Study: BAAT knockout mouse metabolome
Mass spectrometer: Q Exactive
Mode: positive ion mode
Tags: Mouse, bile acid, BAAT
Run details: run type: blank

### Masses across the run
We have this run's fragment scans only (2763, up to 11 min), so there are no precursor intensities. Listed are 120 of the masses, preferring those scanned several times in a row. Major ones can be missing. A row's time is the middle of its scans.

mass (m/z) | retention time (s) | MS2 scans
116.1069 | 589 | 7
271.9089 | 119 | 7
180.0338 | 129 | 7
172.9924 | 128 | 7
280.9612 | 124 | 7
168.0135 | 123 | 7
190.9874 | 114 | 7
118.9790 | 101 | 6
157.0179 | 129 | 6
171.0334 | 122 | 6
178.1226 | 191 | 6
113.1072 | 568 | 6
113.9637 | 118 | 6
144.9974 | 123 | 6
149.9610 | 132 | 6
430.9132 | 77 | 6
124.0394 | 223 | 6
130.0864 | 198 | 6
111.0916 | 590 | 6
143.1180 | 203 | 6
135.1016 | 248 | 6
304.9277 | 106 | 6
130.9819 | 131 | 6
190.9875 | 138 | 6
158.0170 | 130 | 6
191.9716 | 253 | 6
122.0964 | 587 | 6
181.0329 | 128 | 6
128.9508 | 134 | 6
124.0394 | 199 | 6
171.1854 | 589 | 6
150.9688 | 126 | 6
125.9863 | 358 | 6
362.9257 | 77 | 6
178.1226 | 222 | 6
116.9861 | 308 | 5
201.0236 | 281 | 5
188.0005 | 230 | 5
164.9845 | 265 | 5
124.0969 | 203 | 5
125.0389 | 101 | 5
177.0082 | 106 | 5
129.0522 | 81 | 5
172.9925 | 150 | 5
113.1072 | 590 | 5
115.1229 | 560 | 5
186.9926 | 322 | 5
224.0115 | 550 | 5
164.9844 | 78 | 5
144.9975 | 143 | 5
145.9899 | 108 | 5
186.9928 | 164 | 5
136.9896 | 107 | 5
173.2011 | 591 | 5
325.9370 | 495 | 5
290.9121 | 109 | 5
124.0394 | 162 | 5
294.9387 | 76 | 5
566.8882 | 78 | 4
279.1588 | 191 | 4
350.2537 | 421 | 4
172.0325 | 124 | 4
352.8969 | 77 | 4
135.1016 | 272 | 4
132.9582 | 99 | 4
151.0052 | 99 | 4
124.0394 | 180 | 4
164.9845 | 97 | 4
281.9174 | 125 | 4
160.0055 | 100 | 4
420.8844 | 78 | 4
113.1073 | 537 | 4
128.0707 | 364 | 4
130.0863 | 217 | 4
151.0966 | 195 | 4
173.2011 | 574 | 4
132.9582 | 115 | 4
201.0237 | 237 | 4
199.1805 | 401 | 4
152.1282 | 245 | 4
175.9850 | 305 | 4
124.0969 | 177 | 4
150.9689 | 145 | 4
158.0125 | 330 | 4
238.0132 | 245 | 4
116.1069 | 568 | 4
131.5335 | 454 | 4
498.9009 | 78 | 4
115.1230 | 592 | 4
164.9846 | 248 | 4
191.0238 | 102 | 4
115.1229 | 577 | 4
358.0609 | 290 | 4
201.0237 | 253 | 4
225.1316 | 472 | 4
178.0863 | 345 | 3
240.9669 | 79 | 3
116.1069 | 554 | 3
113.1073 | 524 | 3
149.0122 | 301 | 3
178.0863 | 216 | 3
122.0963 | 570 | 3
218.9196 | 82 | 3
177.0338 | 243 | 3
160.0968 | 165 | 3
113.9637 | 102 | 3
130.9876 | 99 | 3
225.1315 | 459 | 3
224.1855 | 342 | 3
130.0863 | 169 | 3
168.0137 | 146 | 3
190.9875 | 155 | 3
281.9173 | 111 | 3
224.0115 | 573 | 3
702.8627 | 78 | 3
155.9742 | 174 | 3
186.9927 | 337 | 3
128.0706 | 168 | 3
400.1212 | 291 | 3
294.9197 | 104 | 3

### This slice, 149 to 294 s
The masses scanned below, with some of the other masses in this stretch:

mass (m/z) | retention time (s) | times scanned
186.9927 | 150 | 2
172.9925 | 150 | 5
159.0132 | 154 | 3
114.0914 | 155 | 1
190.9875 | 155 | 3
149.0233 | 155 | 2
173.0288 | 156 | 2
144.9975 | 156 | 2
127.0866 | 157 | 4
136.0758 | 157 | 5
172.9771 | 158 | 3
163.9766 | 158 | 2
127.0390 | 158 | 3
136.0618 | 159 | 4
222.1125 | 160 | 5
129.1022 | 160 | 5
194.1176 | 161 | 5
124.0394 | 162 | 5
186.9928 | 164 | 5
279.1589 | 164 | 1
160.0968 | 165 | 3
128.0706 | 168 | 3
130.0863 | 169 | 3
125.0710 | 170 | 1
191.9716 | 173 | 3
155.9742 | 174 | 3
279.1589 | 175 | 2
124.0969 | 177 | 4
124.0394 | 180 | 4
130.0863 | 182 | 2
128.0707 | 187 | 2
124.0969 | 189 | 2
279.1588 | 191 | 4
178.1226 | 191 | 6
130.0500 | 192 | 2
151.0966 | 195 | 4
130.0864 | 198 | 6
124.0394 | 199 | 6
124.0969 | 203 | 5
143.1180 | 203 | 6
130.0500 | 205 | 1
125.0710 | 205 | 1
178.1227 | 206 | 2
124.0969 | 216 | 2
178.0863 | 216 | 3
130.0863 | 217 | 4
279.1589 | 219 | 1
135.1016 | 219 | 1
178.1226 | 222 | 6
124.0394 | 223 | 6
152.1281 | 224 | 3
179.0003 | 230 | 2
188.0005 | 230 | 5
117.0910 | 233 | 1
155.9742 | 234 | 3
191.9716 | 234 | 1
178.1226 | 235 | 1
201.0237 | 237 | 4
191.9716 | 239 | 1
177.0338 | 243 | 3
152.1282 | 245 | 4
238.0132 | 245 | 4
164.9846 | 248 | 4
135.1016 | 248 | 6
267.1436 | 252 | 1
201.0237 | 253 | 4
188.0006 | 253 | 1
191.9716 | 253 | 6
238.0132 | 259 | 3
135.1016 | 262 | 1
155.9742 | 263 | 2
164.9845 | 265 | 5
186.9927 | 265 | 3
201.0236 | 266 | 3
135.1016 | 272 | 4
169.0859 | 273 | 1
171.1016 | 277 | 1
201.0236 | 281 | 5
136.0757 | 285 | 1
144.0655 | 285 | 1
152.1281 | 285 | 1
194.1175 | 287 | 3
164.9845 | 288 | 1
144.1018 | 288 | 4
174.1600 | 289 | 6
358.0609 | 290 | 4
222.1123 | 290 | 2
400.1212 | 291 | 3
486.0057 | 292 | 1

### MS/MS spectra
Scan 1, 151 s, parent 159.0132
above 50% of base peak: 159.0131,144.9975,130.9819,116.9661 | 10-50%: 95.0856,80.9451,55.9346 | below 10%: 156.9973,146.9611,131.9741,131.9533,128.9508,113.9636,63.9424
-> Likely inorganic or metal-containing ion.

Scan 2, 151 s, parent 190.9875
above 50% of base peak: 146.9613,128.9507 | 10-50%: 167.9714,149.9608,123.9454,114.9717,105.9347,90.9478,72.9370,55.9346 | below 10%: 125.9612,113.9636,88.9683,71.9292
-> Likely inorganic or metal-containing ion.

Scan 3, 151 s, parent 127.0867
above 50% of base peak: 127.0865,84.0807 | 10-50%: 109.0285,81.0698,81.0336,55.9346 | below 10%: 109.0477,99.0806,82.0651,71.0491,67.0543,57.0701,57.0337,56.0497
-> C6H11N2O+; most likely C6H10N2O as [M+H]+. No structure assigned.
Annotated peaks: 56.0497 C3H6N+; 57.0337 C3H5O+; 57.0701 C4H9+; 67.0543 C5H7+; 71.0491 C4H7O+; 81.0336 C5H5O+; 82.0651 C5H8N+; 84.0807 C5H10N+; 127.0865 C6H11N2O+ (precursor)
Structure candidates for C6H10N2O [M+H]+, most likely first: C=CC1NC(=O)NC1C (in silico), p=0.11; 5,6-dimethyl-3,4-dihydro-1H-pyrimidin-2-one, CC1=C(C)NC(=O)NC1, p=0.07; 4-ethyl-5,6-dihydro-1H-pyrimidin-2-one, CCC1=NC(=O)NCC1, p=0.05; 3,3a,4,5,6,6a-hexahydro-1H-cyclopenta[d]imidazol-2-one, O=C1NC2CCCC2N1, p=0.05; not listed, p=0.72

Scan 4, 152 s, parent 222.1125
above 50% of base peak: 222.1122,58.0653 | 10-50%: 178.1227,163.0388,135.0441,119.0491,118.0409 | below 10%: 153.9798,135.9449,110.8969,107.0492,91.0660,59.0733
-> Ion formula C12H16NO3+; adduct and structure open.
Annotated peaks: 58.0653 C3H8N+; 107.0492 C7H7O+; 118.0409 C8H6O+•; 119.0491 C8H7O+; 135.0441 C8H7O2+; 163.0388 C9H7O3+; 178.1227 C11H16NO+; 222.1122 C12H16NO3+ (precursor)

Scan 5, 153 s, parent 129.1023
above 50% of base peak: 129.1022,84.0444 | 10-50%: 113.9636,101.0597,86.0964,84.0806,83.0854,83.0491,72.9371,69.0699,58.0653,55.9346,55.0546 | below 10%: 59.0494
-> Ion formula C6H13N2O+; adduct and structure open.
Annotated peaks: 55.0546 C4H7+; 58.0653 C3H8N+; 59.0494 C3H7O+; 69.0699 C5H9+; 83.0491 C5H7O+; 84.0444 C4H6NO+; 84.0806 C5H10N+; 86.0964 C5H12N+; 129.1022 C6H13N2O+ (precursor)

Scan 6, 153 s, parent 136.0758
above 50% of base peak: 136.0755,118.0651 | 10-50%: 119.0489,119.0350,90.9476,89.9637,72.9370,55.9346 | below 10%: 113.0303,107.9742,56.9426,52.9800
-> Ion formula C8H10NO+; adduct and structure open.

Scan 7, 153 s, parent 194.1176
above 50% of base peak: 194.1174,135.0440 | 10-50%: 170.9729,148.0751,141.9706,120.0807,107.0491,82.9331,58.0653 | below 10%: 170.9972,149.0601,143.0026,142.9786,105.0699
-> C11H16NO2+; most likely C11H15NO2 as [M+H]+. No structure assigned.
Annotated peaks: 58.0653 C3H8N+; 105.0699 C8H9+; 107.0491 C7H7O+; 120.0807 C8H10N+; 135.0440 C8H7O2+; 148.0751 C9H10NO+; 149.0601 C9H9O2+; 194.1174 C11H16NO2+ (precursor)

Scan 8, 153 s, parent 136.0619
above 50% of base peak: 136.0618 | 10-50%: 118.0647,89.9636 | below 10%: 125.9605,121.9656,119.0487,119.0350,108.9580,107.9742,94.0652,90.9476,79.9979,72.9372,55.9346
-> Ion formula C5H6N5+; adduct and structure open.

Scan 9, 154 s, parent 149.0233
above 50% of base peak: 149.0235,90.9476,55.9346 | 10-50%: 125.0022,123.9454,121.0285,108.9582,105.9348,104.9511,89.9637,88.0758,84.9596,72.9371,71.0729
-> Tentative composition C8H5O3+. Much of the strong signal is not assigned to this ion.

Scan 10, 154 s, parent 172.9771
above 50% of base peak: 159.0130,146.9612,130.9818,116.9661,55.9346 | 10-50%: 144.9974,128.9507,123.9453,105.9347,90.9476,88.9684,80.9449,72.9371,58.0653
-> Likely inorganic or metal-containing ion.

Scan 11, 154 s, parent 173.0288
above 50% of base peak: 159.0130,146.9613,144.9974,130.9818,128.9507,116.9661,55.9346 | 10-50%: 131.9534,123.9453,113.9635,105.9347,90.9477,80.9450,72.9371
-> Likely inorganic or metal-containing ion.

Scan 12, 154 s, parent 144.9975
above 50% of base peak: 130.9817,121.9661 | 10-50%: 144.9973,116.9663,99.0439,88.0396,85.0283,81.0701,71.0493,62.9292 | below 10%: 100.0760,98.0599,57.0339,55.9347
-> Likely inorganic or metal-containing ion.

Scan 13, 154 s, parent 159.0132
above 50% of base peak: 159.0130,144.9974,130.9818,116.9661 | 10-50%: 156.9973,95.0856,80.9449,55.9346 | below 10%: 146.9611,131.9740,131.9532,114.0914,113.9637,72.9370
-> Likely inorganic or metal-containing ion.

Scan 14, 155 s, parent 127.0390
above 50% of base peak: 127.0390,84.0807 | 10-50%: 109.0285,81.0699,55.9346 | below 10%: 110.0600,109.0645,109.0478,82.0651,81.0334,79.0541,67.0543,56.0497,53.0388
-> Precursor loses H2O to 109.0285, CH2O2 to 81.0334. Fragments with one fitting formula: 109.0285 C6H5O2+, 81.0334 C5H5O+, 79.0541 C6H7+, 67.0543 C5H7+, 53.0388 C4H5+.

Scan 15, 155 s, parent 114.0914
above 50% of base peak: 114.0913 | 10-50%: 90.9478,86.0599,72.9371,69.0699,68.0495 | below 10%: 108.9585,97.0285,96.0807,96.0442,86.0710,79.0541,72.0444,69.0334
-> C6H12NO+; most likely C6H11NO as [M+H]+. No structure assigned.
Annotated peaks: 68.0495 C4H6N+; 69.0334 C4H5O+; 69.0699 C5H9+; 72.0444 C3H6NO+; 79.0541 C6H7+; 86.0599 C4H8NO+; 96.0807 C6H10N+; 114.0913 C6H12NO+ (precursor)
Structure candidates for C6H11NO [M+H]+, most likely first: Caprolactam, OC1=NCCCCC1, p=0.42; cyclopentanecarboxamide, NC(=O)C1CCCC1, p=0.03; 2-hydroxyhexanenitrile, CCCCC(O)C#N, p=0.03; not listed, p=0.52

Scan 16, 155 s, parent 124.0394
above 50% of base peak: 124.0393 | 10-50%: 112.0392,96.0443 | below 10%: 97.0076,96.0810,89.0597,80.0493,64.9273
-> C6H6NO2+; most likely C6H5NO2 as [M+H]+. No structure assigned.
Annotated peaks: 80.0493 C5H6N+; 96.0443 C5H6NO+; 124.0393 C6H6NO2+ (precursor)

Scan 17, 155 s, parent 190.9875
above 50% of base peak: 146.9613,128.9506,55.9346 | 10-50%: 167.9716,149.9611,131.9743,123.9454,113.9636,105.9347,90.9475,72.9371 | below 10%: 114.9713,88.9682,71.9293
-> Likely inorganic or metal-containing ion.

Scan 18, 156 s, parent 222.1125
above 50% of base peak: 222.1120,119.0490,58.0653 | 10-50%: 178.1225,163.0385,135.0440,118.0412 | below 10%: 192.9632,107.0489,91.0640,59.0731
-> Ion formula C12H16NO3+; adduct and structure open.
Annotated peaks: 58.0653 C3H8N+; 107.0489 C7H7O+; 118.0412 C8H6O+•; 119.0490 C8H7O+; 135.0440 C8H7O2+; 163.0385 C9H7O3+; 178.1225 C11H16NO+; 222.1120 C12H16NO3+ (precursor)

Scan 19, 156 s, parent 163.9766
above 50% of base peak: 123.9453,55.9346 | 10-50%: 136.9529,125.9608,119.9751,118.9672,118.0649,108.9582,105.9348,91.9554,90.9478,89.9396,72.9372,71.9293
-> Likely inorganic or metal-containing ion.

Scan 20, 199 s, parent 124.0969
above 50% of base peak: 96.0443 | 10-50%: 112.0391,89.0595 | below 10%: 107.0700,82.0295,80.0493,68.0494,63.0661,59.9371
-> C4H14NO3+; most likely C4H10O3 as [M+NH4]+. No structure assigned.

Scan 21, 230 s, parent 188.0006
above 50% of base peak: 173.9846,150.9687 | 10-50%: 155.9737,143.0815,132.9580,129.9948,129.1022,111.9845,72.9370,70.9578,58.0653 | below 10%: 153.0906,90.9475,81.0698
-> Likely inorganic or metal-containing ion.

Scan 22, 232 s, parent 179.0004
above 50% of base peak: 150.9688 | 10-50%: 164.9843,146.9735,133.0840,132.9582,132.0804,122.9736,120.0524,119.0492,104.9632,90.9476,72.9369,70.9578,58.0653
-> Likely inorganic or metal-containing ion.

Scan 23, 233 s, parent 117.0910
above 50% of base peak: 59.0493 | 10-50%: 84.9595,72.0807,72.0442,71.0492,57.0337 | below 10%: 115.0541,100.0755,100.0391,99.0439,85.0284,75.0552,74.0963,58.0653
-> Ion formula C6H13O2+; adduct and structure open.
Annotated peaks: 57.0337 C3H5O+; 59.0493 C3H7O+; 71.0492 C4H7O+

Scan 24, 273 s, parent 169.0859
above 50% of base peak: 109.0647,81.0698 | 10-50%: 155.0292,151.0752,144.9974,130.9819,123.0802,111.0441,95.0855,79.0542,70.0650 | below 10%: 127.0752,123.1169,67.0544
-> Precursor loses H2O to 151.0752, CH2O2 to 123.0802, C2H4O2 to 109.0647, C2H2O3 to 95.0855. Fragments with one fitting formula: 127.0752 C7H11O2+, 123.0802 C8H11O+, 111.0441 C6H7O2+, 109.0647 C7H9O+, 95.0855 C7H11+, 81.0698 C6H9+, 79.0542 C6H7+, 67.0544 C5H7+.

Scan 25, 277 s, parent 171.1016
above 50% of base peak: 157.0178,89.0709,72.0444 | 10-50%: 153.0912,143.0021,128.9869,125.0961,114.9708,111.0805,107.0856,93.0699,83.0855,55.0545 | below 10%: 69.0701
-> Ion formula C9H15O3+; adduct and structure open. A better scan would help confirm this. Much of the strong signal is not assigned to this ion.

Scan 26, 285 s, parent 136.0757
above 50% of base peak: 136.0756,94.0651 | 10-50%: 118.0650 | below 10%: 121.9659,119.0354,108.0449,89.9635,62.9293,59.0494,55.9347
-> Ion formula C8H10NO+; adduct and structure open.
Annotated peaks: 59.0494 C3H7O+; 94.0651 C6H8N+; 108.0449 C6H6NO+; 118.0650 C8H8N+; 136.0756 C8H10NO+ (precursor)

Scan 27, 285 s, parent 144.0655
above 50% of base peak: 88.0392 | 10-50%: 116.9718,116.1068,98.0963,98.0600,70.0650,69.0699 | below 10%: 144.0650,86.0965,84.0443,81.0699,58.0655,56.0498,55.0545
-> Ion formula C6H10NO3+; adduct and structure open.
Annotated peaks: 56.0498 C3H6N+; 58.0655 C3H8N+; 69.0699 C5H9+; 70.0650 C4H8N+; 84.0443 C4H6NO+; 88.0392 C3H6NO2+; 98.0600 C5H8NO+; 144.0650 C6H10NO3+ (precursor)

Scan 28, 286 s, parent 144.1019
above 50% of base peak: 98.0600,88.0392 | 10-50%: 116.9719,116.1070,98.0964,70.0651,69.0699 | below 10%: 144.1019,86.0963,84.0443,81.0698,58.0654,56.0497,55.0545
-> Ion formula C7H14NO2+; adduct and structure open.
Annotated peaks: 56.0497 C3H6N+; 58.0654 C3H8N+; 69.0699 C5H9+; 70.0651 C4H8N+; 84.0443 C4H6NO+; 86.0963 C5H12N+; 88.0392 C3H6NO2+; 98.0600 C5H8NO+; 98.0964 C6H12N+; 116.1070 C6H14NO+; 144.1019 C7H14NO2+ (precursor)

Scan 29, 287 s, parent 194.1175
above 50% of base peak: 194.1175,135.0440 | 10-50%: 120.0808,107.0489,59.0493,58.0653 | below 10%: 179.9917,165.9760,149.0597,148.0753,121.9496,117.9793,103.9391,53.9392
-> C11H16NO2+; most likely C11H15NO2 as [M+H]+. No structure assigned.
Annotated peaks: 58.0653 C3H8N+; 59.0493 C3H7O+; 107.0489 C7H7O+; 120.0808 C8H10N+; 135.0440 C8H7O2+; 148.0753 C9H10NO+; 149.0597 C9H9O2+; 194.1175 C11H16NO2+ (precursor)

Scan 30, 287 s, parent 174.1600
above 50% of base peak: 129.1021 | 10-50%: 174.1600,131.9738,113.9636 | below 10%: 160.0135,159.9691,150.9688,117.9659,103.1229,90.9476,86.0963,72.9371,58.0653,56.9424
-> Ion formula C8H20N3O+; adduct and structure open.
Annotated peaks: 58.0653 C3H8N+; 86.0963 C5H12N+; 103.1229 C5H15N2+; 129.1021 C6H13N2O+; 174.1600 C8H20N3O+ (precursor)

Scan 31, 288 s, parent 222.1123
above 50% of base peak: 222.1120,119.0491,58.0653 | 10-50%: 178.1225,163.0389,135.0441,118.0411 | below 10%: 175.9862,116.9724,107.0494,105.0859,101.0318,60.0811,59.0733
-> Ion formula C12H16NO3+; adduct and structure open.
Annotated peaks: 58.0653 C3H8N+; 60.0811 C3H10N+; 107.0494 C7H7O+; 118.0411 C8H6O+•; 119.0491 C8H7O+; 135.0441 C8H7O2+; 163.0389 C9H7O3+; 178.1225 C11H16NO+; 222.1120 C12H16NO3+ (precursor)

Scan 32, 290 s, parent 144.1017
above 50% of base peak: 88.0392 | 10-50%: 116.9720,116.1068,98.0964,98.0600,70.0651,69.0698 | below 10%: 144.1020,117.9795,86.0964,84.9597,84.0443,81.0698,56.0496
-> Ion formula C7H14NO2+; adduct and structure open.
Annotated peaks: 69.0698 C5H9+; 70.0651 C4H8N+; 81.0698 C6H9+; 84.0443 C4H6NO+; 86.0964 C5H12N+; 88.0392 C3H6NO2+; 98.0600 C5H8NO+; 98.0964 C6H12N+; 116.1068 C6H14NO+; 144.1020 C7H14NO2+ (precursor)

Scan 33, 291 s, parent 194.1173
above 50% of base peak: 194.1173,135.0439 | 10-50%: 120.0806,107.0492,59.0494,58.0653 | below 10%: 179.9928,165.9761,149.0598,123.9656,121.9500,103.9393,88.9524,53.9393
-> C11H16NO2+; most likely C11H15NO2 as [M+H]+. No structure assigned.
Annotated peaks: 58.0653 C3H8N+; 59.0494 C3H7O+; 107.0492 C7H7O+; 120.0806 C8H10N+; 135.0439 C8H7O2+; 149.0598 C9H9O2+; 194.1173 C11H16NO2+ (precursor)

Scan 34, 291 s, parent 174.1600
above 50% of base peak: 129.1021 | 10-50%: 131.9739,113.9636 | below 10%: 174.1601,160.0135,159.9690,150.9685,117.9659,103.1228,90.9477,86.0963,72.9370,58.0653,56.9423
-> Ion formula C8H20N3O+; adduct and structure open.
Annotated peaks: 58.0653 C3H8N+; 86.0963 C5H12N+; 103.1228 C5H15N2+; 129.1021 C6H13N2O+; 174.1601 C8H20N3O+ (precursor)

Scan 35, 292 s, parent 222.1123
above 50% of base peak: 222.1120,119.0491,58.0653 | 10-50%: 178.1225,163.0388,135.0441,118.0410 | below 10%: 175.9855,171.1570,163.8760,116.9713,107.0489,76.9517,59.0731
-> Ion formula C12H16NO3+; adduct and structure open.
Annotated peaks: 58.0653 C3H8N+; 107.0489 C7H7O+; 118.0410 C8H6O+•; 119.0491 C8H7O+; 135.0441 C8H7O2+; 163.0388 C9H7O3+; 178.1225 C11H16NO+; 222.1120 C12H16NO3+ (precursor)

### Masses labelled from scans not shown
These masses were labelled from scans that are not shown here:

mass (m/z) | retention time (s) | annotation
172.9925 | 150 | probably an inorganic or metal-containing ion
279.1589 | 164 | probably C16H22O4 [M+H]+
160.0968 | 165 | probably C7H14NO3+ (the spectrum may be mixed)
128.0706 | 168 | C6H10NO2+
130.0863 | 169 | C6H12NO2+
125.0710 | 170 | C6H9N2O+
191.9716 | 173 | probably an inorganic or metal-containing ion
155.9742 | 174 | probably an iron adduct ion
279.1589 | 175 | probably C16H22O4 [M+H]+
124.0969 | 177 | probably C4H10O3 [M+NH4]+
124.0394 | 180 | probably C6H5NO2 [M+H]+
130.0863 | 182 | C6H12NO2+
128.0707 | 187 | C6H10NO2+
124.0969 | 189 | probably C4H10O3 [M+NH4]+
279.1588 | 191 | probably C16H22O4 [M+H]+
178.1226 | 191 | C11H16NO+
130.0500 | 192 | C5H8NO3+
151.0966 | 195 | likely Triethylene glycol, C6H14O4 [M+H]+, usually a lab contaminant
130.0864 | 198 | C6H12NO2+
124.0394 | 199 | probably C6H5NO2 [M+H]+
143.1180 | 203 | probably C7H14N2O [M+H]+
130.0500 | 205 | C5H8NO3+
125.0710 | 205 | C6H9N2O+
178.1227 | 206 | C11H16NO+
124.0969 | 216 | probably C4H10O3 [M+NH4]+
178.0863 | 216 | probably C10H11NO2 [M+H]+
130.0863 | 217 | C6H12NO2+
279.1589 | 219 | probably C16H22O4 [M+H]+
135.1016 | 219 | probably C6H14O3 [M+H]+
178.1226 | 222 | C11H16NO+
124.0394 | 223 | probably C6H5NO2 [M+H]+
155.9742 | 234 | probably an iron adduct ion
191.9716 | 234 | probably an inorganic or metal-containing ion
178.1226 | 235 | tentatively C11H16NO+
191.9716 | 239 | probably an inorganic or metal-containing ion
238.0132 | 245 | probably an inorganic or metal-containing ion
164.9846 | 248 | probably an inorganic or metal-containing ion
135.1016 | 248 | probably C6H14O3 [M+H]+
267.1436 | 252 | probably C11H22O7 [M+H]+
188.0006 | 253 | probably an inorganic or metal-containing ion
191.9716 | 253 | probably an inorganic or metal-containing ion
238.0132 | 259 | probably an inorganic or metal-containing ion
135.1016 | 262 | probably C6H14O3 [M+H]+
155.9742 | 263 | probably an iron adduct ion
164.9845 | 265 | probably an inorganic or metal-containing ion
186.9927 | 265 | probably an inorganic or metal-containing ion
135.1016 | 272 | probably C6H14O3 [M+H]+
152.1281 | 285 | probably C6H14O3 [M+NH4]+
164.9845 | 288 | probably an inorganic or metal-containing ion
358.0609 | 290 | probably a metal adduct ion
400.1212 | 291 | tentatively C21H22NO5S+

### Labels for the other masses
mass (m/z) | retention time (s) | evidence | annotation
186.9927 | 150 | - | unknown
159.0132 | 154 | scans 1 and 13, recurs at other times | probably an inorganic or metal-containing ion (perhaps background, or a peak's tail)
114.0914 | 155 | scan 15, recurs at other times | probably C6H11NO [M+H]+ (perhaps background, or a peak's tail)
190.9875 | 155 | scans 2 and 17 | probably an inorganic or metal-containing ion
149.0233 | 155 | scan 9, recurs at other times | tentatively C8H5O3+ (the spectrum may be mixed) (perhaps background, or a peak's tail)
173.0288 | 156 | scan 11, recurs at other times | probably an inorganic or metal-containing ion (perhaps background, or a peak's tail)
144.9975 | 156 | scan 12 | probably an inorganic or metal-containing ion
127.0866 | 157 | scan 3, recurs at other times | probably C6H10N2O [M+H]+ (perhaps background, or a peak's tail)
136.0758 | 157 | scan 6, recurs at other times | probably C8H10NO+ (perhaps background, or a peak's tail)
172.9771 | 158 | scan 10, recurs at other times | probably an inorganic or metal-containing ion (perhaps background, or a peak's tail)
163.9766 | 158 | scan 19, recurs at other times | probably an inorganic or metal-containing ion (perhaps background, or a peak's tail)
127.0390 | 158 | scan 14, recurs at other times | unknown (perhaps background, or a peak's tail)
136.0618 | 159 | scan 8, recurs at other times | probably C5H6N5+ (perhaps background, or a peak's tail)
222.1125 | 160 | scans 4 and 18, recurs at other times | C12H16NO3+ (perhaps background, or a peak's tail)
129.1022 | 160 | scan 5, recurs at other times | C6H13N2O+ (perhaps background, or a peak's tail)
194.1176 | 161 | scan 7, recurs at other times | probably C11H15NO2 [M+H]+ (perhaps background, or a peak's tail)
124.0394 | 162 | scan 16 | probably C6H5NO2 [M+H]+
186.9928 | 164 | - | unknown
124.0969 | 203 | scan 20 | probably C4H10O3 [M+NH4]+
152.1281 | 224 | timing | probably [M+NH4]+ of the molecule that gives 135.1016 (C6H14O3)
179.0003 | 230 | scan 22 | probably an inorganic or metal-containing ion
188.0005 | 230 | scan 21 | probably an inorganic or metal-containing ion
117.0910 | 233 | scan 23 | C6H13O2+
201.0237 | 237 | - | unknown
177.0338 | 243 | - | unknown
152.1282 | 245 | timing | probably [M+NH4]+ of the molecule that gives 135.1016 (C6H14O3)
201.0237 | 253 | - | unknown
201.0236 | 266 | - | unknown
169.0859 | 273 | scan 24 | unknown
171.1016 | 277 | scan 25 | probably C9H15O3+ (the spectrum may be mixed)
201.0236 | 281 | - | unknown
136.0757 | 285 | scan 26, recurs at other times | C8H10NO+ (perhaps background, or a peak's tail)
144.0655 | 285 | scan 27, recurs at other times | C6H10NO3+ (perhaps background, or a peak's tail)
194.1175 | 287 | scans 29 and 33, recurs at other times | probably C11H15NO2 [M+H]+ (perhaps background, or a peak's tail)
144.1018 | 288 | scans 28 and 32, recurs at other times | C7H14NO2+ (perhaps background, or a peak's tail)
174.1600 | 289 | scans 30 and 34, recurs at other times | C8H20N3O+ (perhaps background, or a peak's tail)
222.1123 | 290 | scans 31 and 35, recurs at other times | C12H16NO3+ (perhaps background, or a peak's tail)
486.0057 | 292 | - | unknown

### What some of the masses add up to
- At 219 s, 2 masses probably come from one molecule, C6H14O3: 135.1016 [M+H]+ and 152.1281 [M+NH4]+.
- At 248 s, 2 masses probably come from one molecule, C6H14O3: 135.1016 [M+H]+ and 152.1282 [M+NH4]+.